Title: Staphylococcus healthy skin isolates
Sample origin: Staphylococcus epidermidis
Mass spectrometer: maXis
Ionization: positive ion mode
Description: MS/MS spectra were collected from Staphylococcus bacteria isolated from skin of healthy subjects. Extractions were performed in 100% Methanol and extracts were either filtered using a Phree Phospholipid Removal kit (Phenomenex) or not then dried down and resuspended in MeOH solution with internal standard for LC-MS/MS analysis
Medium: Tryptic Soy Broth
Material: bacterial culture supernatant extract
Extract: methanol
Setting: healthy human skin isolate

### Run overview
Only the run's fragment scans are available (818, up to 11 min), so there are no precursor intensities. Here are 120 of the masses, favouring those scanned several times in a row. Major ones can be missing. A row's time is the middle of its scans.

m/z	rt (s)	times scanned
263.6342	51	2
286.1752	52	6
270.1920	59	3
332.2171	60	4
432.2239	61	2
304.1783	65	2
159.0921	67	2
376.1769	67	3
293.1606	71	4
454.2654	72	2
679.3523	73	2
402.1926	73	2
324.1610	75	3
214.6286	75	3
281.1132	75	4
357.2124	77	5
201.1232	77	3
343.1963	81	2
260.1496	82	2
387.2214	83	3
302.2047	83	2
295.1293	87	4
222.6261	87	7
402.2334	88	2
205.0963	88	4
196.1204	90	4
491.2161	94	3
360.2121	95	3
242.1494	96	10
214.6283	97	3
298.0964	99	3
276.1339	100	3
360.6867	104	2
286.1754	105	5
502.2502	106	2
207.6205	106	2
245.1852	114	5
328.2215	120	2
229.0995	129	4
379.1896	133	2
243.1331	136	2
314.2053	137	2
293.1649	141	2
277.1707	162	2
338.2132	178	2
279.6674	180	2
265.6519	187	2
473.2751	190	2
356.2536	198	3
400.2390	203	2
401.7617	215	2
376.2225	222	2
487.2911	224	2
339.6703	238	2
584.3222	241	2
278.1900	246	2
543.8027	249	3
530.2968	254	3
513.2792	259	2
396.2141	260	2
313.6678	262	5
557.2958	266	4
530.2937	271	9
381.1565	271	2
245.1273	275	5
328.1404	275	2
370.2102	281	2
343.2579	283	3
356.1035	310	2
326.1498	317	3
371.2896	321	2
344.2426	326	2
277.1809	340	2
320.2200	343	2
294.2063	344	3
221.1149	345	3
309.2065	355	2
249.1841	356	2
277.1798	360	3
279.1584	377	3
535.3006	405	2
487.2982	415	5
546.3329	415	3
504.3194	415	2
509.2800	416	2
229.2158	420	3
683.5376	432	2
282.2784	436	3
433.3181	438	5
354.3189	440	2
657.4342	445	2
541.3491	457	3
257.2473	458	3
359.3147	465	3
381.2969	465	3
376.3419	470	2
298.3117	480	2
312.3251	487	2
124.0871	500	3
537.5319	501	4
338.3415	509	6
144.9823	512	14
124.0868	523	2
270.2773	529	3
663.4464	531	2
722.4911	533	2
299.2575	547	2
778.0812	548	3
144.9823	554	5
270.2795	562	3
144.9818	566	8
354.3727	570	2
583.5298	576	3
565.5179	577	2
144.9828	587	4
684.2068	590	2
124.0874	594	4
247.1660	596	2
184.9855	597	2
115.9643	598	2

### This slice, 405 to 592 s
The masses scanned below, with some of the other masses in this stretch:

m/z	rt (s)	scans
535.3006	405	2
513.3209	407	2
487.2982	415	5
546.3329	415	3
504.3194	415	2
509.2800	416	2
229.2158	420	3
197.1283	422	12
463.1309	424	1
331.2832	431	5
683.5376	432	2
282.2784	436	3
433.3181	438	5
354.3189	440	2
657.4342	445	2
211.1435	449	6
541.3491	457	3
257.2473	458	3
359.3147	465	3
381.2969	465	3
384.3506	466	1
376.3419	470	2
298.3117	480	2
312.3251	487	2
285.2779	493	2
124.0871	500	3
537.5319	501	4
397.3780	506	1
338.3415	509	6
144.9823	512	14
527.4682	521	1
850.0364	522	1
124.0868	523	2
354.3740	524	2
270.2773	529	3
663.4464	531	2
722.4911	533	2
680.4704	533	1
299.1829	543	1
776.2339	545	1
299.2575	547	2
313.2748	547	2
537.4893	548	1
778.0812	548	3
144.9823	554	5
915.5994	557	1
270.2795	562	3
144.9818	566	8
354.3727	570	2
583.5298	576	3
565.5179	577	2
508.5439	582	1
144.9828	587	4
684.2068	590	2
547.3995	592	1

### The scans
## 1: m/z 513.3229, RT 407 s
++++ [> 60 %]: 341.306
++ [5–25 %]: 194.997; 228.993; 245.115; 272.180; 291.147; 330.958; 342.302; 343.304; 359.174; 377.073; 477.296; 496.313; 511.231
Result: A weak lead: LPG 18:0, C24H49O9P, [M+H]+. This scan alone may not settle the call.
Fragment ions:
  m/z 341.306 C21H41O3+ (loss of C3H9O6P)
  m/z 477.296 C24H46O7P+ (loss of 2 H2O)

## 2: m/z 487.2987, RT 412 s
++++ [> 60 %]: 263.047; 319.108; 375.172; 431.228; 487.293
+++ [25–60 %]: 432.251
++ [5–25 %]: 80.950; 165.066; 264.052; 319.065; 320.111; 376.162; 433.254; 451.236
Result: Tentatively CC(C)(C)c1cc2c(c(C(C)(C)C)c1)OP(=O)(O)Oc1c(cc(C(C)(C)C)cc1C(C)(C)C)C2 (C29H43O4P, [M+H]+). Class: Organic phosphoric acids and derivatives. This scan alone may not settle the call.
Candidates for C29H43O4P [M+H]+, with the chance of each:
  CC(C)(C)c1cc2c(c(C(C)(C)C)c1)OP(=O)(O)Oc1c(cc(C(C)(C)C)cc1C(C)(C)C)C2 (0.51)
  COP1(=O)Oc2c(cc(C(C)(C)C)cc2C(C)(C)C)-c2cc(C(C)(C)C)cc(C(C)(C)C)c2O1 (0.03)
  CC(C)(C)c1cc(C(C)(C)C)c2cc1Cc1cc(c(C(C)(C)C)cc1C(C)(C)C)OP(=O)(O)O2 (0.03)
  none of these (0.43)
Fragment ions:
  m/z 165.066 C6H14O3P+
  m/z 319.108 C17H20O4P+ (loss of C12H24)
  m/z 375.172 C21H28O4P+ (loss of C8H16)
  m/z 433.254 C25H38O4P+ (loss of C4H6)
  m/z 487.293 C29H44O4P+ precursor

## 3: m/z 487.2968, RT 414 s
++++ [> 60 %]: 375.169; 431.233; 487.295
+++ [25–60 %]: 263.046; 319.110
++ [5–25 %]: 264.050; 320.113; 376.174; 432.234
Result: Tentatively CC(C)(C)c1cc2c(c(C(C)(C)C)c1)OP(=O)(O)Oc1c(cc(C(C)(C)C)cc1C(C)(C)C)C2 (C29H43O4P, [M+H]+). Class: Organic phosphoric acids and derivatives.
Candidates for C29H43O4P [M+H]+, with the chance of each:
  CC(C)(C)c1cc2c(c(C(C)(C)C)c1)OP(=O)(O)Oc1c(cc(C(C)(C)C)cc1C(C)(C)C)C2 (0.56)
  COP1(=O)Oc2c(cc(C(C)(C)C)cc2C(C)(C)C)-c2cc(C(C)(C)C)cc(C(C)(C)C)c2O1 (0.03)
  CC(C)(C)c1cc(C(C)(C)C)c2cc1Cc1cc(c(C(C)(C)C)cc1C(C)(C)C)OP(=O)(O)O2 (0.03)
  none of these (0.38)
Fragment ions:
  m/z 319.110 C17H20O4P+ (loss of C12H24)
  m/z 375.169 C21H28O4P+ (loss of C8H16)
  m/z 431.233 C25H36O4P+ (loss of C4H8)
  m/z 487.295 C29H44O4P+ precursor

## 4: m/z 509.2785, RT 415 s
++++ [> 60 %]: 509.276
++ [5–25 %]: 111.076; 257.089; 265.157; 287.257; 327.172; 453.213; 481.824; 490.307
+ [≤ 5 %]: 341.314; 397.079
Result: Comes out with scan 2, and together they fit one molecule, C29H43O4P, as [M+H]+ there and [M+Na]+ here. Tentatively CC(C)(C)c1cc2c(c(C(C)(C)C)c1)OP(=O)(O)Oc1c(cc(C(C)(C)C)cc1C(C)(C)C)C2 (C29H43O4P, [M+Na]+). Class: Organic phosphoric acids and derivatives. This ion alone may not settle the call.
Fragment ions:
  m/z 111.076 C5H12NaO+
  m/z 257.089 C10H19NaO4P+
  m/z 453.213 C25H35NaO4P+ (loss of C4H8)
  m/z 509.276 C29H43NaO4P+ precursor

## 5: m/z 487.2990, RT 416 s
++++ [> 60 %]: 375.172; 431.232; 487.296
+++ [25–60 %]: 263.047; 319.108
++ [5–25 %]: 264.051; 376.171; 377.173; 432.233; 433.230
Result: Tentatively CC(C)(C)c1cc2c(c(C(C)(C)C)c1)OP(=O)(O)Oc1c(cc(C(C)(C)C)cc1C(C)(C)C)C2 (C29H43O4P, [M+H]+). Class: Organic phosphoric acids and derivatives.
Candidates for C29H43O4P [M+H]+, with the chance of each:
  CC(C)(C)c1cc2c(c(C(C)(C)C)c1)OP(=O)(O)Oc1c(cc(C(C)(C)C)cc1C(C)(C)C)C2 (0.55)
  COP1(=O)Oc2c(cc(C(C)(C)C)cc2C(C)(C)C)-c2cc(C(C)(C)C)cc(C(C)(C)C)c2O1 (0.03)
  CC(C)(C)c1cc(C(C)(C)C)c2cc1Cc1cc(c(C(C)(C)C)cc1C(C)(C)C)OP(=O)(O)O2 (0.03)
  none of these (0.39)
Fragment ions:
  m/z 319.108 C17H20O4P+ (loss of C12H24)
  m/z 375.172 C21H28O4P+ (loss of C8H16)
  m/z 431.232 C25H36O4P+ (loss of C4H8)
  m/z 487.296 C29H44O4P+ precursor

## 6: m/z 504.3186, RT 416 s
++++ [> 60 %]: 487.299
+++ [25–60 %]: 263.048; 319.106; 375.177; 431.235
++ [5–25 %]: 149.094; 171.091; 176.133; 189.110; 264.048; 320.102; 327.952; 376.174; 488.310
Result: Tentative composition C29H47NO4P+. This ion alone may not settle the call.
Fragment ions:
  m/z 149.094 C10H13O+
  m/z 319.106 C17H20O4P+ (loss of C12H27N)
  m/z 320.102 C16H19NO4P+ (loss of C13H28)
  m/z 431.235 C25H36O4P+ (loss of C4H11N)
  m/z 487.299 C29H44O4P+ (loss of NH3)

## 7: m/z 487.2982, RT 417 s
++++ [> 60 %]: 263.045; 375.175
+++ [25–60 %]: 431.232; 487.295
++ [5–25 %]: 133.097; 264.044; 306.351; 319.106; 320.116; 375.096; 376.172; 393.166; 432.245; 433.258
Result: Tentatively CC(C)(C)c1cc2c(c(C(C)(C)C)c1)OP(=O)(O)Oc1c(cc(C(C)(C)C)cc1C(C)(C)C)C2 (C29H43O4P, [M+H]+). Class: Organic phosphoric acids and derivatives.
Candidates for C29H43O4P [M+H]+, with the chance of each:
  CC(C)(C)c1cc2c(c(C(C)(C)C)c1)OP(=O)(O)Oc1c(cc(C(C)(C)C)cc1C(C)(C)C)C2 (0.54)
  COP1(=O)Oc2c(cc(C(C)(C)C)cc2C(C)(C)C)-c2cc(C(C)(C)C)cc(C(C)(C)C)c2O1 (0.03)
  CC(C)(C)c1cc(C(C)(C)C)c2cc1Cc1cc(c(C(C)(C)C)cc1C(C)(C)C)OP(=O)(O)O2 (0.03)
  none of these (0.40)
Fragment ions:
  m/z 263.045 C13H12O4P+
  m/z 319.106 C17H20O4P+ (loss of C12H24)
  m/z 375.175 C21H28O4P+ (loss of C8H16)
  m/z 431.232 C25H36O4P+ (loss of C4H8)
  m/z 487.295 C29H44O4P+ precursor

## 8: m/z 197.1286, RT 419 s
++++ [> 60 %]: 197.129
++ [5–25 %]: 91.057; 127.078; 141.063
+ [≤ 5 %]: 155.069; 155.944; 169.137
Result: Tentative composition C10H17N2O2+. This scan alone may not settle the call.

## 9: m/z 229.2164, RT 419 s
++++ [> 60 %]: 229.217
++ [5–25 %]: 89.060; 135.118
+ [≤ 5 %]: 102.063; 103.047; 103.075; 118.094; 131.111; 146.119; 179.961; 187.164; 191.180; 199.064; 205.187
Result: Likely formula C14H28O2 ([M+H]+, ion C14H29O2+).

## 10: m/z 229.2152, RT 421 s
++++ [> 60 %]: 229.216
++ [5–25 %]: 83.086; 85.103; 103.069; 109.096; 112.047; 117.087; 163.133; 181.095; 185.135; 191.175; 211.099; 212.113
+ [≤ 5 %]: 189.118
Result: Composition C14H29O2+; not identified further. This scan alone may not settle the call.

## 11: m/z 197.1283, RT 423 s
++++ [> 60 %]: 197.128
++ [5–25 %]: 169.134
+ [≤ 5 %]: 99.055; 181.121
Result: Likely formula C10H16N2O2 ([M+H]+, ion C10H17N2O2+).
Fragment ions:
  m/z 99.055 C4H7N2O+ (loss of C6H10O)
  m/z 169.134 C9H17N2O+ (loss of CO)
  m/z 197.128 C10H17N2O2+ precursor

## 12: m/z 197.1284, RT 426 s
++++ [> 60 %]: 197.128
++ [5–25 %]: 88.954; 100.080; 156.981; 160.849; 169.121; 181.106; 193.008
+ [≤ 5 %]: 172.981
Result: Tentative composition C10H17N2O2+. This scan alone may not settle the call.

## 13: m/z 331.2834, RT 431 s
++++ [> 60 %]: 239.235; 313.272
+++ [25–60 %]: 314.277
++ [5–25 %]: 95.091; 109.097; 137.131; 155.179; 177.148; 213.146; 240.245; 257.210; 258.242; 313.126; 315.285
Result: Likely formula C19H38O4 ([M+H]+, ion C19H39O4+).
Fragment ions:
  m/z 137.131 C10H17+
  m/z 155.179 C11H23+ (loss of C8H16O4)
  m/z 177.148 C9H21O3+ (loss of C10H18O)
  m/z 239.235 C16H31O+ (loss of C3H8O3)
  m/z 257.210 C15H29O3+ (loss of C4H10O)
  m/z 313.272 C19H37O3+ (loss of H2O)

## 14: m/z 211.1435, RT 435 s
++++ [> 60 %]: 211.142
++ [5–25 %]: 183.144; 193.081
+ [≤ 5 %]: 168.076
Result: Tentative composition C11H19N2O2+.

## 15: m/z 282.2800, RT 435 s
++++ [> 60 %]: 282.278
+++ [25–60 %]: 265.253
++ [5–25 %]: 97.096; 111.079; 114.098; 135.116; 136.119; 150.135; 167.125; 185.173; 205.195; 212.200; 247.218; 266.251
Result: Composition C18H36NO+; not identified further. This scan alone may not settle the call.

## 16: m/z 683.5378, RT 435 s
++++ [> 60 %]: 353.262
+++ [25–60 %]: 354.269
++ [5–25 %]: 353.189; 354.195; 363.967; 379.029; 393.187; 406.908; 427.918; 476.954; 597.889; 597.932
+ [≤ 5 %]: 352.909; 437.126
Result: Comes out with scan 13, and the two masses fit one molecule, C19H38O4, as [M+H]+ there and [2M+Na]+ here. So this ion is probably C38H76NaO8+.
Fragment ions:
  m/z 353.262 C19H38NaO4+

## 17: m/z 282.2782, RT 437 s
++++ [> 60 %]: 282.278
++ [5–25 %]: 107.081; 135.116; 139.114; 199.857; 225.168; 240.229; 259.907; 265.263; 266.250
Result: Tentative composition C18H36NO+.

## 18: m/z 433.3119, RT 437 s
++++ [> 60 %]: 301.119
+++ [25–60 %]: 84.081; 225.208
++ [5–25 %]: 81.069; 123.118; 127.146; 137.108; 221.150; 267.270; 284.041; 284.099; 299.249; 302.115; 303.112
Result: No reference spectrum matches. Formula: undetermined. Low-mass fragments fit 137.108 C8H13N2+, 123.118 C9H15+, 84.081 C5H10N+. Possible markers: 84.081 (lysine or pipecolate immonium).

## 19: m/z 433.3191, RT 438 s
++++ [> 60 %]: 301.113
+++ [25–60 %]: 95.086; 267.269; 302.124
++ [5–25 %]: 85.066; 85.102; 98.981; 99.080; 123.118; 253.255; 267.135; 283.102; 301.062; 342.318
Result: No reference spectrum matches. Formula: undetermined. Losses from the precursor: C6H12O6 to 253.255. Low-mass fragments fit 123.118 C9H15+, 95.086 C7H11+, 85.102 C6H13+, 85.066 C5H9O+.

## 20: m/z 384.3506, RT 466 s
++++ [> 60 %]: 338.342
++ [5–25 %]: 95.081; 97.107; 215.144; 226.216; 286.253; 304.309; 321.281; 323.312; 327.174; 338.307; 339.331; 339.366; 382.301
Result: Tentative composition C23H46NO3+. This scan alone may not settle the call.
Fragment ions:
  m/z 226.216 C14H28NO+ (loss of C9H18O2)
  m/z 286.253 C20H32N+
  m/z 321.281 C21H37O2+
  m/z 338.307 C21H40NO2+ (loss of C2H6O)
  m/z 338.342 C22H44NO+ (loss of CH2O2)

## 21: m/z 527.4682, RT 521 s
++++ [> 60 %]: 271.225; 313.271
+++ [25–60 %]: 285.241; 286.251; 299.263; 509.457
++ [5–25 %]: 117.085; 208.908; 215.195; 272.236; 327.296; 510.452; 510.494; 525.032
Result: Tentative composition C32H63O5+.
Fragment ions:
  m/z 271.225 C16H31O3+
  m/z 285.241 C17H33O3+
  m/z 313.271 C19H37O3+
  m/z 509.457 C32H61O4+ (loss of H2O)

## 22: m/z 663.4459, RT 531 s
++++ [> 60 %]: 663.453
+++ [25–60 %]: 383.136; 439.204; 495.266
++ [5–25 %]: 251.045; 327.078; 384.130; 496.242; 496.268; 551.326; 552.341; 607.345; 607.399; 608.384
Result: [M+H]+ of C42H63O4P; a weak lead is Tris(2,4-di-tert-butylphenyl)phosphate, CC(C)(C)c1ccc(OP(=O)(Oc2ccc(C(C)(C)C)cc2C(C)(C)C)Oc2ccc(C(C)(C)C)cc2C(C)(C)C)c(C(C)(C)C)c1 or something close to it. This scan alone may not settle the call.
Candidates for C42H63O4P [M+H]+, with the chance of each:
  Tris(2,4-di-tert-butylphenyl)phosphate, CC(C)(C)c1ccc(OP(=O)(Oc2ccc(C(C)(C)C)cc2C(C)(C)C)Oc2ccc(C(C)(C)C)cc2C(C)(C)C)c(C(C)(C)C)c1 (0.42)
  tris(2,6-ditert-butylphenyl) phosphate, CC(C)(C)c1cccc(C(C)(C)C)c1OP(=O)(Oc1c(C(C)(C)C)cccc1C(C)(C)C)Oc1c(C(C)(C)C)cccc1C(C)(C)C (0.04)
  tris[4-(2-methylheptan-2-yl)phenyl] phosphate, CCCCCC(C)(C)c1ccc(OP(=O)(Oc2ccc(C(C)(C)CCCCC)cc2)Oc2ccc(C(C)(C)CCCCC)cc2)cc1 (0.03)
  none of these (0.51)
Fragment ions:
  m/z 251.045 C12H12O4P+
  m/z 383.136 C22H24O4P+
  m/z 439.204 C26H32O4P+
  m/z 495.266 C30H40O4P+ (loss of C12H24)
  m/z 551.326 C34H48O4P+ (loss of C8H16)
  m/z 663.453 C42H64O4P+ precursor

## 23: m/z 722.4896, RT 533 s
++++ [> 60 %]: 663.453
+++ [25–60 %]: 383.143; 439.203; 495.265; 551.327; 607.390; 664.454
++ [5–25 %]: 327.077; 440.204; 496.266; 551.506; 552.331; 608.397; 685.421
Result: Tentative composition C44H69NO5P+.
Fragment ions:
  m/z 439.203 C26H32O4P+
  m/z 495.265 C30H40O4P+
  m/z 551.327 C34H48O4P+ (loss of C10H21NO)
  m/z 607.390 C38H56O4P+ (loss of C6H13NO)
  m/z 663.453 C42H64O4P+ (loss of C2H5NO)

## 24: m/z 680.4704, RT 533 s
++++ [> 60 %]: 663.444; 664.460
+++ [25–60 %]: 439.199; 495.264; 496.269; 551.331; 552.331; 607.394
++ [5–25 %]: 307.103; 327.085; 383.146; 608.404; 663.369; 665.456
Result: Comes out with scan 22, and together they fit one molecule, C42H63O4P, as [M+H]+ there and [M+NH4]+ here. That would make the ion C42H67NO4P+.
Fragment ions:
  m/z 439.199 C26H32O4P+
  m/z 495.264 C30H40O4P+ (loss of C12H27N)
  m/z 551.331 C34H48O4P+ (loss of C8H19N)
  m/z 607.394 C38H56O4P+ (loss of C4H11N)

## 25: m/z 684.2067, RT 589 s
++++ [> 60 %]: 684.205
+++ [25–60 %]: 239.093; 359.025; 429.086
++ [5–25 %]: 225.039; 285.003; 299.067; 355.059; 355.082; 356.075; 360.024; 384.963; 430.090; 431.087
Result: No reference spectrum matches. Ranked ion formulas (unconfirmed): C37H34NO12+, score 0.13; C30H38NO17+, score 0.12.

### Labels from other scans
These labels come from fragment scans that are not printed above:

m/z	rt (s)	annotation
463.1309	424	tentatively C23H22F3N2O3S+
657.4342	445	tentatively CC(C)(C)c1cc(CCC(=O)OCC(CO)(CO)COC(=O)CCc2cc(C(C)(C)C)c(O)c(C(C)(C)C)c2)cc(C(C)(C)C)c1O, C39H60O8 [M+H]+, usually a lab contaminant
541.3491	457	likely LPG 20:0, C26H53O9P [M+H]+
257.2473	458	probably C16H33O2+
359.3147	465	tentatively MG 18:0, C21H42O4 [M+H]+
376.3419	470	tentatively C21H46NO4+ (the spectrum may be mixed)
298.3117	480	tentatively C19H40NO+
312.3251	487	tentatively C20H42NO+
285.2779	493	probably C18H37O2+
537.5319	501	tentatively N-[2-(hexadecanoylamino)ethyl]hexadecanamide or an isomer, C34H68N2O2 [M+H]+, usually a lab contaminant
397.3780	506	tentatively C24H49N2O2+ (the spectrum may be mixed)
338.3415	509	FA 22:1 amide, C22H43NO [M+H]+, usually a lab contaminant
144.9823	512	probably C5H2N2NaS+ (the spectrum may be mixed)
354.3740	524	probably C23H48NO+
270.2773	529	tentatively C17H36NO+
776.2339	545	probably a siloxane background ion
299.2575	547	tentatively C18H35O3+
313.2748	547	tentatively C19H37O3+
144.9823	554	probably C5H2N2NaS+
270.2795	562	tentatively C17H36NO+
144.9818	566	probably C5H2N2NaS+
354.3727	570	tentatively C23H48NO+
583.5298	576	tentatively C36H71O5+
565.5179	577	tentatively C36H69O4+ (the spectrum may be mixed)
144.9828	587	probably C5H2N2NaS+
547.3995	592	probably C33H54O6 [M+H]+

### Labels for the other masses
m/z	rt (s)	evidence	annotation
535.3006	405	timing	probably [M+Na]+ of the molecule that gives 513.3209 (tentatively LPG 18:0)
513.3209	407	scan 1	tentatively LPG 18:0, C24H49O9P [M+H]+
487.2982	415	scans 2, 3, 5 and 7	tentatively CC(C)(C)c1cc2c(c(C(C)(C)C)c1)OP(=O)(O)Oc1c(cc(C(C)(C)C)cc1C(C)(C)C)C2, C29H43O4P [M+H]+, usually a lab contaminant
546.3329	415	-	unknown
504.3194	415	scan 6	tentatively C29H47NO4P+
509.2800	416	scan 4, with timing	probably [M+Na]+ of the molecule that gives 487.2982 (C29H43O4P), usually a lab contaminant
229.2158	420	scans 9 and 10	probably C14H28O2 [M+H]+
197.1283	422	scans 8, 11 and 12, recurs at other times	probably C10H16N2O2 [M+H]+ (perhaps background, or a peak's tail)
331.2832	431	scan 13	probably C19H38O4 [M+H]+
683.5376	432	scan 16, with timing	probably [2M+Na]+ of the molecule that gives 331.2832 (C19H38O4)
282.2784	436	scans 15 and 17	probably C18H36NO+
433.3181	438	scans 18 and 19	unknown
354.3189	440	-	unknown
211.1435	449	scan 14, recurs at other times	tentatively C11H19N2O2+ (perhaps background, or a peak's tail)
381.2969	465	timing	probably [M+Na]+ of the molecule that gives 359.3147 (tentatively MG 18:0)
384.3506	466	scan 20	tentatively C23H46NO3+
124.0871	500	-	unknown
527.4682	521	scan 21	tentatively C32H63O5+
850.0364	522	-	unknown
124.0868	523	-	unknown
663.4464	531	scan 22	tentatively Tris(2,4-di-tert-butylphenyl)phosphate or an isomer, C42H63O4P [M+H]+, usually a lab contaminant
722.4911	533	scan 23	tentatively C44H69NO5P+
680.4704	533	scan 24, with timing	probably [M+NH4]+ of the molecule that gives 663.4464 (tentatively Tris(2,4-di-tert-butylphenyl)phosphate or an isomer), usually a lab contaminant
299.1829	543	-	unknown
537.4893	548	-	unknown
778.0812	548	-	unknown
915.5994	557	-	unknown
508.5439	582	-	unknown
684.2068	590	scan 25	unknown

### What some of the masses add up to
- At 407 s, 2 masses probably come from one molecule, tentatively LPG 18:0 (C24H49O9P): 513.3209 [M+H]+ and 535.3006 [M+Na]+.
- At 415 s, 2 masses probably come from one molecule, tentatively CC(C)(C)c1cc2c(c(C(C)(C)C)c1)OP(=O)(O)Oc1c(cc(C(C)(C)C)cc1C(C)(C)C)C2 (C29H43O4P), usually a lab contaminant: 487.2982 [M+H]+ and 509.2800 [M+Na]+.
- At 431 s, 2 masses probably come from one molecule, C19H38O4: 331.2832 [M+H]+ and 683.5376 [2M+Na]+.
- At 465 s, 2 masses probably come from one molecule, tentatively MG 18:0 (C21H42O4): 359.3147 [M+H]+ and 381.2969 [M+Na]+.
- At 531 s, 2 masses probably come from one molecule, tentatively Tris(2,4-di-tert-butylphenyl)phosphate or an isomer (C42H63O4P), usually a lab contaminant: 663.4464 [M+H]+ and 680.4704 [M+NH4]+.